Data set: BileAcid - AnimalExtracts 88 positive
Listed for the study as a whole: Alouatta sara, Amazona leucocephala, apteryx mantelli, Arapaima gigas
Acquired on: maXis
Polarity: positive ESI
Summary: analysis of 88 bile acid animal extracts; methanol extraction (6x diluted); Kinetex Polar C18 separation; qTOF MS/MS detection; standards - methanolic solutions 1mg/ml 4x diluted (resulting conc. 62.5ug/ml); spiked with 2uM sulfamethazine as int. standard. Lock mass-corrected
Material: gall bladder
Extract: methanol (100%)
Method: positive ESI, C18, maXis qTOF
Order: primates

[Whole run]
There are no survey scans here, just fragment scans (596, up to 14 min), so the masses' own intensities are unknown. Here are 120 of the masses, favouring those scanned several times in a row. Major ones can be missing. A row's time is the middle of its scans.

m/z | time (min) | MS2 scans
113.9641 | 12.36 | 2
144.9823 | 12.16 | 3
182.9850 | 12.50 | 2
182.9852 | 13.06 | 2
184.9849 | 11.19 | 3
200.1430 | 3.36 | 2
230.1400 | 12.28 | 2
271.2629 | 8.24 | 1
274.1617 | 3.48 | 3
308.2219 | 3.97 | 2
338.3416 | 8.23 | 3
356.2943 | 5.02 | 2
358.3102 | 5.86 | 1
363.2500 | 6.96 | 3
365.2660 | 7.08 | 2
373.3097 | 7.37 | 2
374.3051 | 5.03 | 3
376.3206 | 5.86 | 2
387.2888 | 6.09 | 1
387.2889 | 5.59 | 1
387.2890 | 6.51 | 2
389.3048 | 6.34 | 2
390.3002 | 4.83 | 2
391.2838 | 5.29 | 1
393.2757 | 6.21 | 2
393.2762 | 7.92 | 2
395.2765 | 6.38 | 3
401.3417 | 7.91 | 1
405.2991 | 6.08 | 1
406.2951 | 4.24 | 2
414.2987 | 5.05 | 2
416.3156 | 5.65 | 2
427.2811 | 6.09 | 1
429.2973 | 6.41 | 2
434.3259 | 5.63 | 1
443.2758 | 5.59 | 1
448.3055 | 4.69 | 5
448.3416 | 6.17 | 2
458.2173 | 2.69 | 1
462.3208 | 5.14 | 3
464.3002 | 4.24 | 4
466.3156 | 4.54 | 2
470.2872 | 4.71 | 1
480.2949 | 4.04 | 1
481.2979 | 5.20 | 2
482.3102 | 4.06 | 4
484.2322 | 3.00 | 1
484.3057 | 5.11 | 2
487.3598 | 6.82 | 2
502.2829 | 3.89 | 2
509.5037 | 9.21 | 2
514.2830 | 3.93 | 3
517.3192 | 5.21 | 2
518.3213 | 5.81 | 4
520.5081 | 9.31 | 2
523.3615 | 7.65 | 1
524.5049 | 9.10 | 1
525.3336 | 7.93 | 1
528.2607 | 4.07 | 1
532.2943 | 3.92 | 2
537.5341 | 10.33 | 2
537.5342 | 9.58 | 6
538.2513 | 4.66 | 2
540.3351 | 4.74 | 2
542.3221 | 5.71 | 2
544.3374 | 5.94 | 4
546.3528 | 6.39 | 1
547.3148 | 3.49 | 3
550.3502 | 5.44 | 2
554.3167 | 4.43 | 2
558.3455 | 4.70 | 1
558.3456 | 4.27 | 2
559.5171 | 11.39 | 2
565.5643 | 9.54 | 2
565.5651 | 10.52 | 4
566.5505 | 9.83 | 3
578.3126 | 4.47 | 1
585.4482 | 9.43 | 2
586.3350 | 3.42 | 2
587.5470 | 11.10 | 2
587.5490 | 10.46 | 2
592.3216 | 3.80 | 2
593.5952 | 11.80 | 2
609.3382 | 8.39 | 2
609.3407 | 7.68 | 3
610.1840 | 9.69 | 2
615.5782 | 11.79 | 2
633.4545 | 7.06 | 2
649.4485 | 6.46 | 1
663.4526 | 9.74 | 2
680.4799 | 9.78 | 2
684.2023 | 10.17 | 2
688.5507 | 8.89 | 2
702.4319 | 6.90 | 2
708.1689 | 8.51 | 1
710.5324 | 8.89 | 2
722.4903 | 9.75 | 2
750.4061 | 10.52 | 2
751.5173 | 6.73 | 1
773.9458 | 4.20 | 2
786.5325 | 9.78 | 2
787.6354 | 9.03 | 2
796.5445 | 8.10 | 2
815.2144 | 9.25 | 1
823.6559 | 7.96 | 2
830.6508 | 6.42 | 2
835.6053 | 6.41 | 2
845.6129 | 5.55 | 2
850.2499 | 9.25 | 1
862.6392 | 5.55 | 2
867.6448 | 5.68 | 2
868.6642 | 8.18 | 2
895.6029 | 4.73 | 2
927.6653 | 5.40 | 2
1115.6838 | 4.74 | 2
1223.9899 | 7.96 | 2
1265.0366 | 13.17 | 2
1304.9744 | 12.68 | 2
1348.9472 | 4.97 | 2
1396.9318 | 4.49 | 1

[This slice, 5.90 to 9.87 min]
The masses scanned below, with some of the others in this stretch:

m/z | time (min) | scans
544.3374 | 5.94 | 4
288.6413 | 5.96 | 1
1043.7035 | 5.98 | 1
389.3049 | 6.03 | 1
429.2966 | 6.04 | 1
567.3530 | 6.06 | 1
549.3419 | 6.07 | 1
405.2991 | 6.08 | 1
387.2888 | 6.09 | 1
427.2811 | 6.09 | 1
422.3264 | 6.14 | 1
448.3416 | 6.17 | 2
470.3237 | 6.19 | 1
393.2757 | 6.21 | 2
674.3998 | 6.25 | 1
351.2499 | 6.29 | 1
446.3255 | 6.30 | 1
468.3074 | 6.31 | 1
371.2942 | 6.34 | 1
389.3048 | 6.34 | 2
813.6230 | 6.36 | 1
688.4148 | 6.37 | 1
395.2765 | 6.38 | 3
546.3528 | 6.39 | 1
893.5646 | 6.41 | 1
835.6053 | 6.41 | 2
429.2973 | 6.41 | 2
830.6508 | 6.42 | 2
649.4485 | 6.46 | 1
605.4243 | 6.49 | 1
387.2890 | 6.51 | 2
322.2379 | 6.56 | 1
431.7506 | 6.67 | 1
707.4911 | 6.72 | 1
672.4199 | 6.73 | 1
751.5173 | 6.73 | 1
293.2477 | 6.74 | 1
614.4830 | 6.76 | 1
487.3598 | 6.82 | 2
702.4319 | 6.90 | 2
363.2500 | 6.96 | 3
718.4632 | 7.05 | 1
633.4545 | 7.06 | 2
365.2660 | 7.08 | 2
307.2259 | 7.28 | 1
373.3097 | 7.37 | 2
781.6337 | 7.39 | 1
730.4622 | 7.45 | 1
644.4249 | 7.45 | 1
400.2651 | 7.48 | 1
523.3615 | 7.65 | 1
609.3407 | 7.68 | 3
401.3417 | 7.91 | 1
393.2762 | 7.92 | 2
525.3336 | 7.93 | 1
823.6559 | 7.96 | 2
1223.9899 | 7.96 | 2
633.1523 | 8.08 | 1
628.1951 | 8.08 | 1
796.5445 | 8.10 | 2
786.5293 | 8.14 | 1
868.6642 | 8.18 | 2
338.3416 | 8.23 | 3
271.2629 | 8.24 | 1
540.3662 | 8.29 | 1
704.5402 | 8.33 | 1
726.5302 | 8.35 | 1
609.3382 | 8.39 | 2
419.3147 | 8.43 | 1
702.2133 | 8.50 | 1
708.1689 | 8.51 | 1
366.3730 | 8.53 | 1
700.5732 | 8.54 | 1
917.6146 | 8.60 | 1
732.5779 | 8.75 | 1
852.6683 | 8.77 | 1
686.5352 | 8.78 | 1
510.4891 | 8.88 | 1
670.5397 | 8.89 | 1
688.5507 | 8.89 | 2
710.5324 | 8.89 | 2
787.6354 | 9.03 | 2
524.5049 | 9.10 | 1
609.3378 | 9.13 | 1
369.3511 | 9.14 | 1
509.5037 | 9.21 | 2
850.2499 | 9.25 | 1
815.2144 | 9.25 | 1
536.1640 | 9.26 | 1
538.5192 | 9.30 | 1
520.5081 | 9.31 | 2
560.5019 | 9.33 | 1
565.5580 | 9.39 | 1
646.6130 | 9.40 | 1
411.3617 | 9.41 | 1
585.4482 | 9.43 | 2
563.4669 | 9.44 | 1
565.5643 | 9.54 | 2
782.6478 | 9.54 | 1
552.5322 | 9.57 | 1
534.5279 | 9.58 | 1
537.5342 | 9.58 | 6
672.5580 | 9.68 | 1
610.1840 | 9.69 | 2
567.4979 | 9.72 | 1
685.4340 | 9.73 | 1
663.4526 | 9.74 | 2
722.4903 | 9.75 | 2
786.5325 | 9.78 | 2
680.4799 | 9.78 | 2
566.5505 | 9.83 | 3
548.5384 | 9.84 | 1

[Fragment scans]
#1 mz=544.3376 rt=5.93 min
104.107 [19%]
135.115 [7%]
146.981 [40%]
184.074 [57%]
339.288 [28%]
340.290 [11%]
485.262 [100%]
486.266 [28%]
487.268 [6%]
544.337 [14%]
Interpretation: Ion formula C26H52NNaO7P+; adduct and structure open. (p = 0.95). Class: Glycerophospholipids.
Peak assignments: 104.107 C5H14NO+; 146.981 C2H5NaO4P+; 339.288 C19H40NaO3+; 544.337 precursor

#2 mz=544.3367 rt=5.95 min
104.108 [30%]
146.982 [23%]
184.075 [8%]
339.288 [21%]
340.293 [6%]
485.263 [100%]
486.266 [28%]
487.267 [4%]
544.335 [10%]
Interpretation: Likely formula C26H52NO7P ([M+Na]+, ion C26H52NNaO7P+). (p = 0.99). Class: Glycerophospholipids.
Peak assignments: 146.982 C2H5NaO4P+; 339.288 C21H39O3+; 485.263 C23H43NaO7P+ loss of C3H9N; 544.335 precursor

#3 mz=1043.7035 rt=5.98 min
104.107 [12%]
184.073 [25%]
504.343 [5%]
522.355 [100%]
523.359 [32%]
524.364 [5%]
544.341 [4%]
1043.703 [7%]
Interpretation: Appears at about the same time as scan 2, and the two masses fit one molecule, C26H52NO7P, as [M+Na]+ there and [2M+H]+ here. The ion is then C52H105N2O14P2+.

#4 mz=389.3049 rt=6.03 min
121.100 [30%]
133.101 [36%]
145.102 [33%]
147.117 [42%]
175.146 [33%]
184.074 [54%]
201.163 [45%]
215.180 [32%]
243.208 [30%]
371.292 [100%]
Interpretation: Low-mass fragments fit 147.117 C11H15+, 133.101 C10H13+. No formula scored well. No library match.

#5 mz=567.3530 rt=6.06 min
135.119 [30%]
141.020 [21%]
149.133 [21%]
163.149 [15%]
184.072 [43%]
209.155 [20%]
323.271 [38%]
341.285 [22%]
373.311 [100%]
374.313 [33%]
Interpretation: No formula scored well. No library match.

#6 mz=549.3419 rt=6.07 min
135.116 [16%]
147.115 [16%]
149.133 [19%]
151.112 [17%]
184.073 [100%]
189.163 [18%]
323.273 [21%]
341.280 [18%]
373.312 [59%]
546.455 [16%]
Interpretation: Low-mass fragments fit 151.112 C10H15O+. No formula scored well. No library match.

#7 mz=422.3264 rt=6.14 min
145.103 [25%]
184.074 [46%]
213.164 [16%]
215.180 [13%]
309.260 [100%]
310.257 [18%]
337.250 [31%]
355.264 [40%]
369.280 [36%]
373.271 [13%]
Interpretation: No formula scored well. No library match.

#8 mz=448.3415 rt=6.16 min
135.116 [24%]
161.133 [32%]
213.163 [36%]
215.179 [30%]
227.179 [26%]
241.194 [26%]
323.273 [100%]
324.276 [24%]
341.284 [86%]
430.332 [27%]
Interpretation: Ion formula C27H46NO4+; adduct and structure open. (p = 1.00). Class: Steroids and steroid derivatives.
Peak assignments: 135.116 C10H15+; 161.133 C12H17+; 213.163 C16H21+; 215.179 C16H23+; 227.179 C17H23+; 323.273 C24H35+; 341.284 C24H37O+ loss of C3H9NO3; 430.332 C27H44NO3+ loss of H2O

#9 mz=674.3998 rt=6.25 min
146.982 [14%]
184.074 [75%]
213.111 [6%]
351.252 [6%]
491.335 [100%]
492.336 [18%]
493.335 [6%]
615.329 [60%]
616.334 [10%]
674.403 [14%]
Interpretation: A weak lead: PC 24:1;O2, C32H62NO10P, [M+Na]+. (p = 0.64).
Peak assignments: 146.982 C2H5NaO4P+; 213.111 C11H17O4+; 351.252 C21H35O4+; 491.335 C27H48NaO6+ loss of C5H14NO4P; 674.403 precursor

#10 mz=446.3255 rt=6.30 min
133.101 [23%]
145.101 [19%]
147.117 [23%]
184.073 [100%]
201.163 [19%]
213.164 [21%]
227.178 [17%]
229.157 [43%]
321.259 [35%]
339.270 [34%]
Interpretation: Low-mass fragments fit 147.117 C11H15+, 145.101 C11H13+, 133.101 C10H13+. No formula scored well. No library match.

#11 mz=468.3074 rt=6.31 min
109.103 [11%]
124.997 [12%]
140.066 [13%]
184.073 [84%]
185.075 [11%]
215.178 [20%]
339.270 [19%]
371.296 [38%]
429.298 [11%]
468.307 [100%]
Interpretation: No formula scored well. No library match.

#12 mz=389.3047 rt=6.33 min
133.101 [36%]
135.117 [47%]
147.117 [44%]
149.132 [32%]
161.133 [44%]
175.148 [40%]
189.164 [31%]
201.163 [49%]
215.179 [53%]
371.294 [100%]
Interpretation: Ion formula C25H41O3+; adduct and structure open. (p = 1.00). Class: Steroids and steroid derivatives.
Ranked candidates for C25H42O4 [M+H-H2O]+: Methyl Deoxycholate, COC(=O)CCC(C)C1CCC2C3CCC4CC(O)CCC4(C)C3CC(O)C12C: 0.23; COC1CCC2(C)C(CCC3C2CC(O)C2(C)C(C(C)CCC(=O)O)CCC32)C1: 0.03; something else: 0.74
Peak assignments: 133.101 C10H13+; 135.117 C10H15+; 147.117 C11H15+; 149.132 C11H17+; 161.133 C12H17+; 175.148 C13H19+; 189.164 C14H21+; 201.163 C15H21+ loss of C10H20O3; 215.179 C16H23+ loss of C9H18O3; 371.294 C25H39O2+ loss of H2O

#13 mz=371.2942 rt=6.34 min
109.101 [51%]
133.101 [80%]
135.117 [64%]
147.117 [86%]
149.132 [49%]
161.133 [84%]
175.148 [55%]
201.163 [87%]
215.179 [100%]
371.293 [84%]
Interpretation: Ion formula C25H39O2+; adduct and structure open. (p = 1.00). Class: Steroids and steroid derivatives.
Peak assignments: 109.101 C8H13+; 133.101 C10H13+; 135.117 C10H15+; 147.117 C11H15+; 149.132 C11H17+; 161.133 C12H17+; 175.148 C13H19+ loss of C12H20O2; 215.179 C16H23+ loss of C9H16O2; 371.293 precursor

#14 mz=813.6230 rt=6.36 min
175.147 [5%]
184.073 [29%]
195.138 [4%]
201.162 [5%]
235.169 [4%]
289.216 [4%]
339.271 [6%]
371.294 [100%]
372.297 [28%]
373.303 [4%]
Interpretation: Ion formula C50H85O8+; adduct and structure open. (p = 1.00). Class: Steroids and steroid derivatives.
Ranked candidates for C25H42O4 [2M+H]+: COC(=O)CCC(C)C1CCC2C3CC(O)C4CC(O)CCC4(C)C3CCC12C: 0.21; COC(=O)CCC(C)C1CCC2C3C(O)CC4CC(O)CCC4(C)C3CCC12C: 0.14; Methyl Deoxycholate, COC(=O)CCC(C)C1CCC2C3CCC4CC(O)CCC4(C)C3CC(O)C12C: 0.04; COC(=O)CCC(C)C1CCC2C3CCC4CC(O)CCC4(C)C3C(O)CC12C: 0.04; COC(=O)CCC(C)C1CCC2C3CCC4(O)CC(O)CCC4(C)C3CCC12C: 0.03; something else: 0.54
Peak assignments: 195.138 C12H19O2+; 235.169 C15H23O2+; 289.216 C19H29O2+; 371.294 C25H39O2+

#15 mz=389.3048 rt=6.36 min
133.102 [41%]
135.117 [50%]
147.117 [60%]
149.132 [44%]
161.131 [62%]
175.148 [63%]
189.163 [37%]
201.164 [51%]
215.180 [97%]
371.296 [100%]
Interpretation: Ion formula C25H41O3+; adduct and structure open. (p = 1.00). Class: Steroids and steroid derivatives.
Ranked candidates for C25H42O4 [M+H-H2O]+: Methyl Deoxycholate, COC(=O)CCC(C)C1CCC2C3CCC4CC(O)CCC4(C)C3CC(O)C12C: 0.23; COC1CCC2(C)C(CCC3C2CC(O)C2(C)C(C(C)CCC(=O)O)CCC32)C1: 0.03; something else: 0.74
Peak assignments: 133.102 C10H13+; 135.117 C10H15+; 147.117 C11H15+; 149.132 C11H17+; 175.148 C13H19+; 189.163 C14H21+; 201.164 C15H21+ loss of C10H20O3; 215.180 C16H23+ loss of C9H18O3

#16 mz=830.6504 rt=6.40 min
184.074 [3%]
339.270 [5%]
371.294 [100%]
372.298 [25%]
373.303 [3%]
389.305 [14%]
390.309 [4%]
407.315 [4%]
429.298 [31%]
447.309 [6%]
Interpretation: Tentative composition C50H88NO8+. (p = 0.65).
Peak assignments: 371.294 C25H39O2+; 389.305 C25H41O3+; 407.315 C25H43O4+

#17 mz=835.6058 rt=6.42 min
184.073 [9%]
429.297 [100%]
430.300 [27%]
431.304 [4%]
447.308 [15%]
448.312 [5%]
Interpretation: Tentative composition C50H84NaO8+. (p = 0.69). Class: Steroids and steroid derivatives.
Peak assignments: 429.297 C25H42NaO4+; 447.308 C25H44NaO5+

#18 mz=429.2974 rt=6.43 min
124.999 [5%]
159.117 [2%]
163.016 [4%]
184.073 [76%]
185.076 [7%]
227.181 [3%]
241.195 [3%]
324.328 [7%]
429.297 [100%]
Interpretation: Candidate ion formulas, none certain: C25H42NaO4+ 0.10. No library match.

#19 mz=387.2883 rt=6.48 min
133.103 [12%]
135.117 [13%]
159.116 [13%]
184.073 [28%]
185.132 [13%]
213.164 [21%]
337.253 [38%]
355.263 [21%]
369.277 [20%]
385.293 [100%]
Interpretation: Ion formula C25H39O3+; adduct and structure open.

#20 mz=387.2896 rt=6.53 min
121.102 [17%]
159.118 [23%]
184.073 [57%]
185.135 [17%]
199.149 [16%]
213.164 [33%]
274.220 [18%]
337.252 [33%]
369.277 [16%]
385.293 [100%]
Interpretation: No formula scored well. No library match.

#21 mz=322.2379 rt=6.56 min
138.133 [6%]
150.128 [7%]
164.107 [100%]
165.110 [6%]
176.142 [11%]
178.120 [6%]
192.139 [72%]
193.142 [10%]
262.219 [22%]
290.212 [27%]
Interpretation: Mass differences fit CH4O to 290.212. Candidate ion formulas, none certain: C19H32NO3+ 0.64. The first would be C19H31NO3 as [M+H]+. Under C19H32NO3+: peaks explained: 290.212 C18H28NO2+, 192.139 C12H18NO+, 164.107 C10H14NO+, 150.128 C10H16N+. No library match.

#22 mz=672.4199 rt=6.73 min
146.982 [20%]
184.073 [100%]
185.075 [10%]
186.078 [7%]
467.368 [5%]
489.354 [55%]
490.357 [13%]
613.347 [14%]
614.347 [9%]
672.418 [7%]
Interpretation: Ion formula C33H64NNaO9P+; adduct and structure open. (p = 0.99). Class: Glycerophospholipids.
Peak assignments: 146.982 C2H5NaO4P+; 489.354 C28H50NaO5+ loss of C5H14NO4P; 613.347 C30H55NaO9P+ loss of C3H9N; 672.418 precursor

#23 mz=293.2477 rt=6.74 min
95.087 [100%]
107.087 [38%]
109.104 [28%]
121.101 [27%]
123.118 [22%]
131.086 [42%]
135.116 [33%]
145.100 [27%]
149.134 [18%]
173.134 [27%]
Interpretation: Low-mass fragments fit 121.101 C9H13+. No formula scored well. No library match.

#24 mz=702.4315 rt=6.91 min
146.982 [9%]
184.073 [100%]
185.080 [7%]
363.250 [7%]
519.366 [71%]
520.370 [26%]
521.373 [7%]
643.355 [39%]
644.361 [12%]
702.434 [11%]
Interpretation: Ion formula C34H66NNaO10P+; adduct and structure open. (p = 0.97). Class: Glycerophospholipids.
Peak assignments: 146.982 C2H5NaO4P+; 185.080 C9H13O4+; 363.250 C20H36NaO4+; 519.366 C29H52NaO6+ loss of C5H14NO4P; 702.434 precursor

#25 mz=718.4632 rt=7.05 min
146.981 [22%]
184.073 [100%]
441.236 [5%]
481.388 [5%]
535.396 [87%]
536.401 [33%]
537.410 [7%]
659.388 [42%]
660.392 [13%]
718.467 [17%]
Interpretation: Tentative composition C35H70NNaO10P+. (p = 0.54).
Peak assignments: 146.981 C2H5NaO4P+; 481.388 C29H53O5+; 535.396 C30H56NaO6+ loss of C5H14NO4P; 659.388 C32H61NaO10P+ loss of C3H9N; 718.467 precursor

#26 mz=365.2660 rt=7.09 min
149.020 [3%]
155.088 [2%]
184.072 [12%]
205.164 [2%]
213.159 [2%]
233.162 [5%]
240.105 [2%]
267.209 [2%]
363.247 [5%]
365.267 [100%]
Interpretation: No formula scored well. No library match.

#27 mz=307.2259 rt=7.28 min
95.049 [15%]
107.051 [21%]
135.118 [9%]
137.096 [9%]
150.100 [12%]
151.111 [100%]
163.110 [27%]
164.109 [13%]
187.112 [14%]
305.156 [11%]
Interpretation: Low-mass fragments fit 151.111 C10H15O+, 137.096 C9H13O+, 95.049 C6H7O+. Candidate ion formulas, none certain: C19H31O3+ 0.10. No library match.

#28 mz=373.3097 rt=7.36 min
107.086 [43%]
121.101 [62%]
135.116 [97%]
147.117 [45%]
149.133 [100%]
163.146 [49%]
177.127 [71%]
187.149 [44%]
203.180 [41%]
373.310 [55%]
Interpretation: Ion formula C25H41O2+; adduct and structure open. (p = 0.99). Class: Steroids and steroid derivatives.
Peak assignments: 107.086 C8H11+; 121.101 C9H13+; 135.116 C10H15+; 147.117 C11H15+; 149.133 C11H17+; 177.127 C12H17O+ loss of C13H24O; 203.180 C15H23+ loss of C10H18O2; 373.310 precursor

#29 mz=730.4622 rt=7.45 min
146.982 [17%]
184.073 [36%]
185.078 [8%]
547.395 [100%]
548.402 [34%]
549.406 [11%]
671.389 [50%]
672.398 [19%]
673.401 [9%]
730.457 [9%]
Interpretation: A weak lead: PC 28:1;O2, C36H70NO10P, [M+Na]+. (p = 0.96).
Peak assignments: 146.982 C2H5NaO4P+; 547.395 C31H56NaO6+ loss of C5H14NO4P; 671.389 C33H61NaO10P+ loss of C3H9N; 730.457 precursor

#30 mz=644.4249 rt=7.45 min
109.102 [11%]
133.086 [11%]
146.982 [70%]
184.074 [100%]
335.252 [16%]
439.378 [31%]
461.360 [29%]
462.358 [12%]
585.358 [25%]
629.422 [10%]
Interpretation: Tentative composition C32H64NNaO8P+. (p = 0.83). Class: Glycerophospholipids.
Peak assignments: 146.982 C2H5NaO4P+; 439.378 C27H51O4+; 461.360 C27H50NaO4+ loss of C5H14NO4P

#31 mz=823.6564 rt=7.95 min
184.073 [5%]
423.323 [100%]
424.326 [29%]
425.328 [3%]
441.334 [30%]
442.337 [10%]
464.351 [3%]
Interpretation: Ion formula C54H88NaO4+; adduct and structure open. (p = 0.94). Class: Steroids and steroid derivatives.
Peak assignments: 423.323 C27H44NaO2+; 441.334 C27H46NaO3+

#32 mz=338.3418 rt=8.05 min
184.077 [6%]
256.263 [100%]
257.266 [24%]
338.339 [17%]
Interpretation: [M+H]+ of C22H43NO; a weak lead is N-cyclohexylhexadecanamide, CCCCCCCCCCCCCCCC(=O)NC1CCCCC1 or something close to it. This scan alone may not settle the call. (p = 0.67).
Peak assignments: 256.263 C16H34NO+ loss of C6H10; 338.339 precursor

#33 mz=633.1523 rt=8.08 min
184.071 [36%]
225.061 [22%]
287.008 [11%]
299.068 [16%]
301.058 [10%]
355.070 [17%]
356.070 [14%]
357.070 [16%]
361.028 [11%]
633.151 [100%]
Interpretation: No formula scored well. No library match.

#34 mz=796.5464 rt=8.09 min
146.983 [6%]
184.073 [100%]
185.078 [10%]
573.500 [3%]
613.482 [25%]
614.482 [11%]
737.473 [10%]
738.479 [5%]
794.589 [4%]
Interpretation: Tentative composition C42H80NNaO9P+. (p = 0.64).
Peak assignments: 737.473 C39H71NaO9P+ loss of C3H9N

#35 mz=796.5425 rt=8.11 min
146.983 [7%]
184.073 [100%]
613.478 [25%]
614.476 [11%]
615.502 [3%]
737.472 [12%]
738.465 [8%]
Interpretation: Tentative composition C42H80NNaO9P+. (p = 0.64).
Peak assignments: 146.983 C4H4O4P+; 737.472 C39H71NaO9P+ loss of C3H9N

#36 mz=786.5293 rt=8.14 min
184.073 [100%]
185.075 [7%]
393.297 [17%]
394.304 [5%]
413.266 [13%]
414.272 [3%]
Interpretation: Tentative composition C42H77NO10P+. (p = 0.79). Class: Glycerophospholipids.
Peak assignments: 413.266 C19H42O7P+

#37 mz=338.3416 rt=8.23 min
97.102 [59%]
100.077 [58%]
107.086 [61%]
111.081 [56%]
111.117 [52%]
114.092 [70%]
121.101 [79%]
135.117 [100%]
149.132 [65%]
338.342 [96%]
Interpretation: A weak lead: FA 22:1 amide, C22H43NO, [M+H]+. (p = 0.50).
Peak assignments: 97.102 C7H13+; 100.077 C5H10NO+; 107.086 C8H11+; 111.081 C7H11O+; 111.117 C8H15+; 114.092 C6H12NO+; 121.101 C9H13+; 135.117 C10H15+; 149.132 C11H17+; 338.342 precursor

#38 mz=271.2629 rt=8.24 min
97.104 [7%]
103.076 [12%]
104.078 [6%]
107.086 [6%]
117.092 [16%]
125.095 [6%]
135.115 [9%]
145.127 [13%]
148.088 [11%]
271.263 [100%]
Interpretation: Ion formula C17H35O2+; adduct and structure open.

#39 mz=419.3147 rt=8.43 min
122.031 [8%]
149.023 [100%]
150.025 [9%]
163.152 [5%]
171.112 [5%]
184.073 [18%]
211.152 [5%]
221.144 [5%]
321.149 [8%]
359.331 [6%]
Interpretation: Likely formula C26H42O4 ([M+H]+, ion C26H43O4+). (p = 0.71). Class: Benzene and substituted derivatives.
Peak assignments: 149.023 C8H5O3+

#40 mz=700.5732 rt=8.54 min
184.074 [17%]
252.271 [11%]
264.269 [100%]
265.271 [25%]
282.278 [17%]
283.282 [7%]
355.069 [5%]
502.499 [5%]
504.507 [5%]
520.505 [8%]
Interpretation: The fragments point to hexosylceramide: HexCer 18:1;O2/16:0, C40H77NO8, [M+H]+. Double-bond positions are not determined.
Peak assignments: 264.269 C18H34N+; 502.499 C34H64NO+ loss of C6H14O7

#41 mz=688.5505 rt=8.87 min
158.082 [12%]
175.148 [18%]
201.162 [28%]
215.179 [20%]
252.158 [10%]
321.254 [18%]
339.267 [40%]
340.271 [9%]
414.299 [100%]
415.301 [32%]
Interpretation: Likely formula C42H73NO6 ([M+H]+, ion C42H74NO6+). (p = 0.92). Class: Steroids and steroid derivatives.
Ranked candidates for C42H73NO6 [M+H]+: CCCCCCCCCCCCCCCC(=O)OC1CCC2(C)C(C1)CC(O)C1C2CCC2(C)C(C(C)CCC(=O)NCC(=O)O)CCC12 (in silico): 0.14; CCCCCCCCCCCCCCCC(=O)OC1CC2CC(O)CCC2(C)C2CCC3(C)C(C(C)CCC(=O)NCC(=O)O)CCC3C12 (in silico): 0.07; CCCCCCCCCCCCCCCC(=O)OC1CCC2(C)C(CCC3C2CC(O)C2(C)C(C(C)CCC(=O)NCC(=O)O)CCC32)C1: 0.06; something else: 0.73
Peak assignments: 158.082 C7H12NO3+; 175.148 C13H19+; 215.179 C16H23+; 339.267 C24H35O+; 414.299 C26H40NO3+

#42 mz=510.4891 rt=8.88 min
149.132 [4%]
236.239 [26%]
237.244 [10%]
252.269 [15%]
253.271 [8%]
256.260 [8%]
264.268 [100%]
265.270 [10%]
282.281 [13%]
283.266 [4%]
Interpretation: Lipid: Cer 18:1;O2/14:0 (C32H63NO3, [M+H]+).
Peak assignments: 252.269 C17H34N+; 264.268 C18H34N+

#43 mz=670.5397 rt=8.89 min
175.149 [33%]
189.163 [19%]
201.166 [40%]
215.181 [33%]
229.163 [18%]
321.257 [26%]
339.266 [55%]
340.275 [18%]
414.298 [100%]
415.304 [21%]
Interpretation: Appears at about the same time as scan 41, and together they fit one molecule, C42H73NO6, as [M+H]+ there and [M+H-H2O]+ here. That would make the ion C42H72NO5+.

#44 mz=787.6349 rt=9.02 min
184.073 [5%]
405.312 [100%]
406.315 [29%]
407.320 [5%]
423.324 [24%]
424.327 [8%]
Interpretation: Ion formula C54H84NaO2+; adduct and structure open. (p = 1.00). Class: Steroids and steroid derivatives.
Peak assignments: 405.312 C27H42NaO+; 423.324 C27H44NaO2+

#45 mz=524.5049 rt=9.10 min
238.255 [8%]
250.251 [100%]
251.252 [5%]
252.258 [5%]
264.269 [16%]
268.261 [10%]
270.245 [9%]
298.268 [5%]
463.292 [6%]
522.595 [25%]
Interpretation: Tentative composition C33H66NO3+. This ion alone may not settle the call.

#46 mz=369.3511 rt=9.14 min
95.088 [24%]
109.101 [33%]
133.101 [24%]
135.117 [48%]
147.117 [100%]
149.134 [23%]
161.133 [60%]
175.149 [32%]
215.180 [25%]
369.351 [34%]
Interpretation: Ion formula C27H45+; adduct and structure open. (p = 1.00). Class: Steroids and steroid derivatives.
Peak assignments: 109.101 C8H13+; 133.101 C10H13+; 135.117 C10H15+; 147.117 C11H15+; 161.133 C12H17+; 215.180 C16H23+ loss of C11H22; 369.351 precursor

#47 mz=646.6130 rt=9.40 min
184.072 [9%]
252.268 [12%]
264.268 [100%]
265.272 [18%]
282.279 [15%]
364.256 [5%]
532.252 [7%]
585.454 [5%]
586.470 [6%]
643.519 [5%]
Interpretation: Lipid: Cer 18:1;O2/24:2 (C42H79NO3, [M+H]+).
Peak assignments: 252.268 C17H34N+; 264.268 C18H34N+; 282.279 C18H36NO+

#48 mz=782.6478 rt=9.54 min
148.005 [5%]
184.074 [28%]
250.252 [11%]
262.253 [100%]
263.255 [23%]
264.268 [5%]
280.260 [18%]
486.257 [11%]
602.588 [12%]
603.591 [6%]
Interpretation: No formula scored well. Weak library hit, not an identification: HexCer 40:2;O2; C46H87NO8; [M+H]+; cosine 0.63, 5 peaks.

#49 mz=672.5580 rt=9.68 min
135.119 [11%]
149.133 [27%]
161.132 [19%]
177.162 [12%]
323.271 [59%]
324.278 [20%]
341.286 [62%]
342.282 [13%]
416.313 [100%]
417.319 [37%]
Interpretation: Low-mass fragments fit 149.133 C11H17+. No formula scored well. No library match.

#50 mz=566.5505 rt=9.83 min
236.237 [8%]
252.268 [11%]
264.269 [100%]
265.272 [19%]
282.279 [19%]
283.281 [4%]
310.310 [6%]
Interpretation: Lipid: Cer 18:1;O2/18:0 (C36H71NO3, [M+H]+). Double-bond positions are not determined.
Peak assignments: 236.237 C16H30N+; 252.268 C17H34N+; 264.269 C18H34N+; 282.279 C18H36NO+; 310.310 C20H40NO+

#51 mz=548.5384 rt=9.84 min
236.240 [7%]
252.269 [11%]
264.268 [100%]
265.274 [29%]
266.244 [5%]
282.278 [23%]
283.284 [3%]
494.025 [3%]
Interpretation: Appears at about the same time as scan 50, and the two masses fit one molecule, C36H71NO3, as [M+H]+ there and [M+H-H2O]+ here. [M+H-H2O]+ of Cer 18:1;O2/18:0, C36H71NO3 (rule-based lipid annotation).
Peak assignments: 252.269 C17H34N+; 264.268 C18H34N+

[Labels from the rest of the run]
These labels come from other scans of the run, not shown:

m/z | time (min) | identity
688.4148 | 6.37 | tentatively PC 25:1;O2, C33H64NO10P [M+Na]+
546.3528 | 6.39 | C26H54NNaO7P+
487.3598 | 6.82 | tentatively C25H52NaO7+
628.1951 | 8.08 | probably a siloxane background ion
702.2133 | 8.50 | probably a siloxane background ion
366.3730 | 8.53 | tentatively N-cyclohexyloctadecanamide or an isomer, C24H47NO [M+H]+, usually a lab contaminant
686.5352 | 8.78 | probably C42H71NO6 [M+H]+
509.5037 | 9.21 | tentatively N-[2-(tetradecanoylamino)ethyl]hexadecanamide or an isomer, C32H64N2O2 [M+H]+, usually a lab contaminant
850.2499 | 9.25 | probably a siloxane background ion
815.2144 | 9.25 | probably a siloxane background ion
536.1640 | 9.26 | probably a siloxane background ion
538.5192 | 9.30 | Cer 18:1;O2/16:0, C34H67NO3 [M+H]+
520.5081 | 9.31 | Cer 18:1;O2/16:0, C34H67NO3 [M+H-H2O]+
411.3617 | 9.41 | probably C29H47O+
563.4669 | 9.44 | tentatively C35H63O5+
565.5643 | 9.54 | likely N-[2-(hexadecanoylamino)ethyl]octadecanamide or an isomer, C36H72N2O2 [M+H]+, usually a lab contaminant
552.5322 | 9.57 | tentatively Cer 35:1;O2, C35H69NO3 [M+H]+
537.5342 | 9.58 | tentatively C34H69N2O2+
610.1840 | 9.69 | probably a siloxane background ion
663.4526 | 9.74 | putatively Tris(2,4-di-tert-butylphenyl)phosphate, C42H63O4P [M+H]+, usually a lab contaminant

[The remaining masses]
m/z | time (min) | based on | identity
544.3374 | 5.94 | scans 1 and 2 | probably C26H52NO7P [M+Na]+
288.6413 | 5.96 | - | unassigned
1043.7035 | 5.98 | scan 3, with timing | probably [2M+H]+ of the molecule that gives 544.3374 (C26H52NO7P)
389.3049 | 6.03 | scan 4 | unassigned
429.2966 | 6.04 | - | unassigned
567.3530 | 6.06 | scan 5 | unassigned
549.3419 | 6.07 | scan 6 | unassigned
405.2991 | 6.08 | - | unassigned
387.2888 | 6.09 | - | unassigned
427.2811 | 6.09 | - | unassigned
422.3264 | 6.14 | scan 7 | unassigned
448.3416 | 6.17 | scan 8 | C27H46NO4+
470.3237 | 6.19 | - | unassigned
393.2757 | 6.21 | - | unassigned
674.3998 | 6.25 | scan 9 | tentatively PC 24:1;O2, C32H62NO10P [M+Na]+
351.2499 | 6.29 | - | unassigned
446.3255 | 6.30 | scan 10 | unassigned
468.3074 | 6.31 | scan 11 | unassigned
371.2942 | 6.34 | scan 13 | C25H39O2+
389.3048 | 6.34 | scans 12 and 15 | C25H41O3+
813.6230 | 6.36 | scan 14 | C50H85O8+
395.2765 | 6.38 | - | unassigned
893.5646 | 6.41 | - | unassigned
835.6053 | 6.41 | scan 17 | tentatively C50H84NaO8+
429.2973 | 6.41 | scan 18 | unassigned
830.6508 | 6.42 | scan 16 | tentatively C50H88NO8+
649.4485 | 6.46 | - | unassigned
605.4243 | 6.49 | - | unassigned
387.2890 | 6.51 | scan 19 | probably C25H39O3+
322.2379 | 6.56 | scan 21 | unassigned
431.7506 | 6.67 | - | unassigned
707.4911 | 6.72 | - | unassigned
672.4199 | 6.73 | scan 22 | C33H64NNaO9P+
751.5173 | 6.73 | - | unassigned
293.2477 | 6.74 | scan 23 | unassigned
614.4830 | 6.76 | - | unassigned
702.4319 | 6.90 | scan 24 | C34H66NNaO10P+
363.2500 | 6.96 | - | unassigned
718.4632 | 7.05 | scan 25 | tentatively C35H70NNaO10P+
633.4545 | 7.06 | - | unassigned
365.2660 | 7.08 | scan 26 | unassigned
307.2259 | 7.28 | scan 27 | unassigned
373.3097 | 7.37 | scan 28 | C25H41O2+
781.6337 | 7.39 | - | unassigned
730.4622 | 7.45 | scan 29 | tentatively PC 28:1;O2, C36H70NO10P [M+Na]+
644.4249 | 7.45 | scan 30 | tentatively C32H64NNaO8P+
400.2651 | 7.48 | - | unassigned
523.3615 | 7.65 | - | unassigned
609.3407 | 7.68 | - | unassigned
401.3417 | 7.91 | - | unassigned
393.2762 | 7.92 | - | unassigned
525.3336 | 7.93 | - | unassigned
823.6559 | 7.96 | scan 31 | C54H88NaO4+
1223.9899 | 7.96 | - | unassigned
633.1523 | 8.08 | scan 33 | unassigned
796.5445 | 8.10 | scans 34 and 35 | tentatively C42H80NNaO9P+
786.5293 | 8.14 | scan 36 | tentatively C42H77NO10P+
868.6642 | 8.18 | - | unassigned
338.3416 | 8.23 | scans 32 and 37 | tentatively N-cyclohexylhexadecanamide or an isomer, C22H43NO [M+H]+, usually a lab contaminant
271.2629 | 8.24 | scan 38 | probably C17H35O2+
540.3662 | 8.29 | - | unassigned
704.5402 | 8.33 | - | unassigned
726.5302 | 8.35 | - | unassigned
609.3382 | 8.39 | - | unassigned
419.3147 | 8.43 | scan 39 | probably C26H42O4 [M+H]+
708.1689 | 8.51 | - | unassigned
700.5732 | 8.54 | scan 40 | HexCer 18:1;O2/16:0, C40H77NO8 [M+H]+
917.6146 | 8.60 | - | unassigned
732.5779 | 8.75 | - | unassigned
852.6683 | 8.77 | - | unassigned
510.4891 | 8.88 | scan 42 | Cer 18:1;O2/14:0, C32H63NO3 [M+H]+
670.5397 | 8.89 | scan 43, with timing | probably [M+H-H2O]+ of the molecule that gives 688.5507 (C42H73NO6)
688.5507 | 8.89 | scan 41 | probably C42H73NO6 [M+H]+
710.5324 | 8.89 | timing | probably [M+Na]+ of the molecule that gives 688.5507 (C42H73NO6)
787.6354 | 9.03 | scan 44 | C54H84NaO2+
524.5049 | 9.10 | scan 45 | tentatively C33H66NO3+
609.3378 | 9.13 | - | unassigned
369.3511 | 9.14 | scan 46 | C27H45+
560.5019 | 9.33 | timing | probably [M+Na]+ of the molecule that gives 538.5192 (Cer 18:1;O2/16:0)
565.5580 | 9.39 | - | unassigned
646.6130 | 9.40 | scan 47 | Cer 18:1;O2/24:2, C42H79NO3 [M+H]+
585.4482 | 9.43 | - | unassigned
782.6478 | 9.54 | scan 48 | unassigned
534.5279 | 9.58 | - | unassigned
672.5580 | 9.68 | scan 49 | unassigned
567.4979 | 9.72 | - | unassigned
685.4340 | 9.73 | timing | probably [M+Na]+ of the molecule that gives 663.4526 (putatively Tris(2,4-di-tert-butylphenyl)phosphate), usually a lab contaminant
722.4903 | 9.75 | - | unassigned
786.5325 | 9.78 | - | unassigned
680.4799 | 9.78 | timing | probably [M+NH4]+ of the molecule that gives 663.4526 (putatively Tris(2,4-di-tert-butylphenyl)phosphate), usually a lab contaminant
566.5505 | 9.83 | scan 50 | Cer 18:1;O2/18:0, C36H71NO3 [M+H]+
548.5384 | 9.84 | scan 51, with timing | probably [M+H-H2O]+ of the molecule that gives 566.5505 (Cer 18:1;O2/18:0)

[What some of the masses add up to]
- At 5.94 min, 2 masses probably come from one molecule, C26H52NO7P: 544.3374 [M+Na]+ and 1043.7035 [2M+H]+.
- At 8.89 min, 3 masses probably come from one molecule, C42H73NO6: 688.5507 [M+H]+, 710.5324 [M+Na]+ and 670.5397 [M+H-H2O]+.
- At 9.30 min, 2 masses probably come from one molecule, Cer 18:1;O2/16:0 (C34H67NO3): 538.5192 [M+H]+ and 560.5019 [M+Na]+.
- At 9.74 min, 3 masses probably come from one molecule, putatively Tris(2,4-di-tert-butylphenyl)phosphate (C42H63O4P), usually a lab contaminant: 663.4526 [M+H]+, 685.4340 [M+Na]+ and 680.4799 [M+NH4]+.
- At 9.83 min, 2 masses probably come from one molecule, Cer 18:1;O2/18:0 (C36H71NO3): 566.5505 [M+H]+ and 548.5384 [M+H-H2O]+.